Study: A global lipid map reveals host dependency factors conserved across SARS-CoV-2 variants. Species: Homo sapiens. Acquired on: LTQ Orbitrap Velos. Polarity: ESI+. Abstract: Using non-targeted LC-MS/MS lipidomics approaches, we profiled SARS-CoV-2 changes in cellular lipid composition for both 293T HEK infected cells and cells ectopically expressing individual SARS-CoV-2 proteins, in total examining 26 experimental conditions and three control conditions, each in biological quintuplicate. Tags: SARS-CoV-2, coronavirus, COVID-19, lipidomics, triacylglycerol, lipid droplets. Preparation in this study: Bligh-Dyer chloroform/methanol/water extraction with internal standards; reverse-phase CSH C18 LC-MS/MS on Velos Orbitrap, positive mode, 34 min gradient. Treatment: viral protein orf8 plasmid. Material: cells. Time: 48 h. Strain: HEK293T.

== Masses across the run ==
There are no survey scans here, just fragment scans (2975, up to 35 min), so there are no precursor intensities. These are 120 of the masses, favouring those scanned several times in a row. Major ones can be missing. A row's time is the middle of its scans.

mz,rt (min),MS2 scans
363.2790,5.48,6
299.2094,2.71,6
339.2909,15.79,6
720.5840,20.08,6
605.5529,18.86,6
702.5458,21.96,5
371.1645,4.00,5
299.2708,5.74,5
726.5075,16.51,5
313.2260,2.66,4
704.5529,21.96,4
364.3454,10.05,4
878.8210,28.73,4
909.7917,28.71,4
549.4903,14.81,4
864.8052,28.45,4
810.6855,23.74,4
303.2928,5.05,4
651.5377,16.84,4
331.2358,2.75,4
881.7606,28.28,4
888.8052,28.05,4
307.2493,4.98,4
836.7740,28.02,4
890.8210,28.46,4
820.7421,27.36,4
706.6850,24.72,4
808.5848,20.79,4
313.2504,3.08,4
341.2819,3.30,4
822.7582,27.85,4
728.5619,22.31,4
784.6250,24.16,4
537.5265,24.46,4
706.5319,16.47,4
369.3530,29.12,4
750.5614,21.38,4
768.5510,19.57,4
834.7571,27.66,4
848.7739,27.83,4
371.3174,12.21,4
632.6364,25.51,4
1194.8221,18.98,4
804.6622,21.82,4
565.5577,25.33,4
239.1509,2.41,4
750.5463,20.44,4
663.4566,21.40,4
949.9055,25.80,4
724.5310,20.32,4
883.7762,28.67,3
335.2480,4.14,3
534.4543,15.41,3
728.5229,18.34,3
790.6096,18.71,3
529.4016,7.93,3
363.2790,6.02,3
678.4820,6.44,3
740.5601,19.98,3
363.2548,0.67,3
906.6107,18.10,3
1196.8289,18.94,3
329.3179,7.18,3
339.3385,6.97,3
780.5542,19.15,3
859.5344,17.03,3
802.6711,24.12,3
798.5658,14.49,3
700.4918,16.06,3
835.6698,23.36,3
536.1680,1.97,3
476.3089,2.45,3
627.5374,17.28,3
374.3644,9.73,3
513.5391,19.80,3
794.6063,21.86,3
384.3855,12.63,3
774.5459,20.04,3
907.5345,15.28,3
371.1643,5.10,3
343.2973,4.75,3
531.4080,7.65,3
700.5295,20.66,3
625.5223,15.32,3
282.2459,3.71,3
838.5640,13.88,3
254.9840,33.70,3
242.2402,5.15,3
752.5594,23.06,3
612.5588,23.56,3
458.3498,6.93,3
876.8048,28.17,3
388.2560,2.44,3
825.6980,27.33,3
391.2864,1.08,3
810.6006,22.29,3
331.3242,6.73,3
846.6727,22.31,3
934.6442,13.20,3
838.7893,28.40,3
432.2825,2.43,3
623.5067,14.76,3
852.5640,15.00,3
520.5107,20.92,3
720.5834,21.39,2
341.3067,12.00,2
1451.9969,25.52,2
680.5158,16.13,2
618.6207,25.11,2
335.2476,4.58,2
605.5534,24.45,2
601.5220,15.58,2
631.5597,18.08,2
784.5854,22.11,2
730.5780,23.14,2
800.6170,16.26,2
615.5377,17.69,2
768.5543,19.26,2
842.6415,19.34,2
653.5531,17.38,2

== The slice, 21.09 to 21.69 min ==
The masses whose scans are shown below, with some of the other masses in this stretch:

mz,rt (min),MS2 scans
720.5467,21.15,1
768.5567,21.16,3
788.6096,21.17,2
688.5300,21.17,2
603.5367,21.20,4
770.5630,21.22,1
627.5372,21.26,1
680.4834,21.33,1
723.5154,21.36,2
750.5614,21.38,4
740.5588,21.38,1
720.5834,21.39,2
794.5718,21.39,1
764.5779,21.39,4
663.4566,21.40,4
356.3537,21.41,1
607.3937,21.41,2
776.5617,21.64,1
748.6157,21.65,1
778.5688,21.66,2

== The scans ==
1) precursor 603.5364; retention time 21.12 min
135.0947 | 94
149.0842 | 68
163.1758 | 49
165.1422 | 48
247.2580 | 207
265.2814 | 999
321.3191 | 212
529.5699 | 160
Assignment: Best ion formula, uncertain: C39H71O4+. This scan alone may not settle the call. Some main peaks are unassigned, so the spectrum may be mixed.

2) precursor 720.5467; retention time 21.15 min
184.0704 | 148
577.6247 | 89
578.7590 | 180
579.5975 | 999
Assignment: Best ion formula, uncertain: C39H77NO8P+. The selected precursor is its M+2 isotope peak.

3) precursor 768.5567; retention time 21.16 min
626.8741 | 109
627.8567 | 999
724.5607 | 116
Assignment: Best ion formula, uncertain: C43H79NO8P+. This scan alone may not settle the call. Some main peaks are unassigned, so the spectrum may be mixed.

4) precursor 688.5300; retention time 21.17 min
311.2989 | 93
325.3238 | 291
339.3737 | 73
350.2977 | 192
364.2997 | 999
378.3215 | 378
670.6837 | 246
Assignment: Likely formula C38H74NO7P ([M+H]+, ion C38H75NO7P+). Likely class: Glycerophospholipids. This scan alone may not settle the call.
Peaks:
  364.2997 C19H43NO3P+

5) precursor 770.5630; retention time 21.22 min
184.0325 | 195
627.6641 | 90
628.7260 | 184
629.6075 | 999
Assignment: Best ion formula, uncertain: C43H79NO8P+. The selected precursor is its M+2 isotope peak.

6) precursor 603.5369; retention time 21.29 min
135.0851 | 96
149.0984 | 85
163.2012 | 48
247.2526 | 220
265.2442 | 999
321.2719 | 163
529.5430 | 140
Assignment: Best ion formula, uncertain: C39H71O4+. This scan alone may not settle the call. Some main peaks are unassigned, so the spectrum may be mixed.

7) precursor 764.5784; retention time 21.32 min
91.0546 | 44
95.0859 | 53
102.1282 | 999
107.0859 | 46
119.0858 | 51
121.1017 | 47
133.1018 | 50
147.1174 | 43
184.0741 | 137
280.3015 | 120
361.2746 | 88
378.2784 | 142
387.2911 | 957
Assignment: Low-mass fragments fit 119.0858 C9H11+, 102.1282 C6H16N+, 95.0859 C7H11+.

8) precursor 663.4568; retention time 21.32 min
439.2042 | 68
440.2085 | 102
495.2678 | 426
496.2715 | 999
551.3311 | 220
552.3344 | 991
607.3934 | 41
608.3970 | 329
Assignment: [M+H]+ of C42H63O4P, probably Tris(2,4-di-tert-butylphenyl)phosphate, CC(C)(C)c1ccc(OP(=O)(Oc2ccc(C(C)(C)C)cc2C(C)(C)C)Oc2ccc(C(C)(C)C)cc2C(C)(C)C)c(C(C)(C)C)c1.

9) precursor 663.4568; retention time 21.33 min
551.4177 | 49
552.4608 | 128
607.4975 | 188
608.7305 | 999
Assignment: Composition C42H64O4P+; not identified further. This scan alone may not settle the call. Some main peaks are unassigned, so the spectrum may be mixed.

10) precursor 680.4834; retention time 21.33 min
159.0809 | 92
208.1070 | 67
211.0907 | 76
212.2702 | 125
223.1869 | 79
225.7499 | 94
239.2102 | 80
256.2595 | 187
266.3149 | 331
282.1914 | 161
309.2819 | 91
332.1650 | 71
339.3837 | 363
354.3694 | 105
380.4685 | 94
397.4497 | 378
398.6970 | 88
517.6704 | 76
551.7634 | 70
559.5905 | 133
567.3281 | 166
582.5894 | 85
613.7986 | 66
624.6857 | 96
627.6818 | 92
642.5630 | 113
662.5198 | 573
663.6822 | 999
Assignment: Composition C42H67NO4P+; not identified further. This ion alone may not settle the call. Some main peaks are unassigned, so the spectrum may be mixed.

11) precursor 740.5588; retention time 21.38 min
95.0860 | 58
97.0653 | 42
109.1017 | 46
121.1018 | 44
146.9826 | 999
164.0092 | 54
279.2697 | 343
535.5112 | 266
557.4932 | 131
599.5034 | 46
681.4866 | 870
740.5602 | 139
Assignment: Likely formula C40H80NO7P ([M+Na]+, ion C40H80NNaO7P+). Likely class: Glycerophospholipids.
Peaks:
  95.0860 C7H11+
  97.0653 C6H9O+
  109.1017 C8H13+
  121.1018 C9H13+
  146.9826 C2H5NaO4P+
  164.0092 C2H8NNaO4P+
  279.2697 C19H35O+
  535.5112 C35H67O3+
  557.4932 C35H66NaO3+
  681.4866 C37H71NaO7P+
  740.5602 C40H80NNaO7P+ (precursor)

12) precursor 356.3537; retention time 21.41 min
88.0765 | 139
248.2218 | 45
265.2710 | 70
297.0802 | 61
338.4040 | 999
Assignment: Best ion formula, uncertain: C22H46NO2+. Some main peaks are unassigned, so the spectrum may be mixed.

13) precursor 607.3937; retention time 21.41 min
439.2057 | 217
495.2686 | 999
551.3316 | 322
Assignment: Likely formula C38H55O4P ([M+H]+, ion C38H56O4P+).
Candidates for C38H55O4P [M+H]+, with the chance of each:
  0.16 CC(C)(C)c1ccc(OP(=O)(Oc2ccc(C(C)(C)C)cc2C(C)(C)C)Oc2ccc(C(C)(C)C)cc2C(C)(C)C)cc1 (in silico)
  0.04 (2-tert-butylphenyl) bis(2,4-ditert-butylphenyl) phosphate, CC(C)(C)c1ccc(OP(=O)(Oc2ccccc2C(C)(C)C)Oc2ccc(C(C)(C)C)cc2C(C)(C)C)c(C(C)(C)C)c1
  0.80 not listed
Peaks:
  439.2057 C26H32O4P+
  495.2686 C30H40O4P+
  551.3316 C34H48O4P+

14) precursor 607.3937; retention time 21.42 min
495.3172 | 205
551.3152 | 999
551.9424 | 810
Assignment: Best ion formula, uncertain: C38H56O4P+. This scan alone may not settle the call. Some main peaks are unassigned, so the spectrum may be mixed.

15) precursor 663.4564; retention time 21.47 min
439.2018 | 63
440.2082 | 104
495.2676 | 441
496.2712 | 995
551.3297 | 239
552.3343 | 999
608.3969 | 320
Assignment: [M+H]+ of C42H63O4P, probably Tris(2,4-di-tert-butylphenyl)phosphate, CC(C)(C)c1ccc(OP(=O)(Oc2ccc(C(C)(C)C)cc2C(C)(C)C)Oc2ccc(C(C)(C)C)cc2C(C)(C)C)c(C(C)(C)C)c1.

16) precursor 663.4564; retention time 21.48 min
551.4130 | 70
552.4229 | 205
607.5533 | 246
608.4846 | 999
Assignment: Composition C42H64O4P+; not identified further. This scan alone may not settle the call.

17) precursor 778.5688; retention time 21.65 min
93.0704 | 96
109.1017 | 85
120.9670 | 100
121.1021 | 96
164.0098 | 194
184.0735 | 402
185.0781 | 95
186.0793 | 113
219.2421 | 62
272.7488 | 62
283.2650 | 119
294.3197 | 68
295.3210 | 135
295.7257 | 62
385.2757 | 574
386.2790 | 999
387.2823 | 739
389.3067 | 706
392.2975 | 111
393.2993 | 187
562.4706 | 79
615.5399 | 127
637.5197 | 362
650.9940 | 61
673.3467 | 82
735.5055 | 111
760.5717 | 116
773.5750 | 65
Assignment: Best ion formula, uncertain: C45H79NO7P+. The selected precursor is its M+2 isotope peak.

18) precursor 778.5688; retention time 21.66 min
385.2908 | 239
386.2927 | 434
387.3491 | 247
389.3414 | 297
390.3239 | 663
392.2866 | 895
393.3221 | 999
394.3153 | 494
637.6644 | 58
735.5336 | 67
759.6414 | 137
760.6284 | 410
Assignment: Best ion formula, uncertain: C45H79NO7P+. The selected precursor is its M+2 isotope peak.

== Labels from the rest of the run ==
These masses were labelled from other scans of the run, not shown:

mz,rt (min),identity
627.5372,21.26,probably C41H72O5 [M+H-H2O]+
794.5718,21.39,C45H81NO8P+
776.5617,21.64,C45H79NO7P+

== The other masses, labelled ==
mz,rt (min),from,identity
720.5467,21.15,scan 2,perhaps an isotope peak of C39H77NO8P+
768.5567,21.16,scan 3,tentatively C43H79NO8P+ (the spectrum may be mixed)
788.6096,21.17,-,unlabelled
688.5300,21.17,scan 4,probably C38H74NO7P [M+H]+
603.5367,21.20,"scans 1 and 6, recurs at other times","tentatively C39H71O4+ (the spectrum may be mixed) (perhaps background, or a peak's tail)"
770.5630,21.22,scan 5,perhaps an isotope peak of C43H79NO8P+
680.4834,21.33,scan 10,probably C42H67NO4P+ (the spectrum may be mixed)
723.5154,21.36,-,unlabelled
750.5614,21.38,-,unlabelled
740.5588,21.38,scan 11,probably C40H80NO7P [M+Na]+
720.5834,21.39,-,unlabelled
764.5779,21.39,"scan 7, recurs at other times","unlabelled (perhaps background, or a peak's tail)"
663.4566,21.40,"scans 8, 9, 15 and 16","likely Tris(2,4-di-tert-butylphenyl)phosphate, C42H63O4P [M+H]+, usually a lab contaminant"
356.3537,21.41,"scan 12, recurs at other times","tentatively C22H46NO2+ (the spectrum may be mixed) (perhaps background, or a peak's tail)"
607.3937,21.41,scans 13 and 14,probably C38H55O4P [M+H]+
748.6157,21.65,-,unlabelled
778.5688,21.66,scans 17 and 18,perhaps an isotope peak of C45H79NO7P+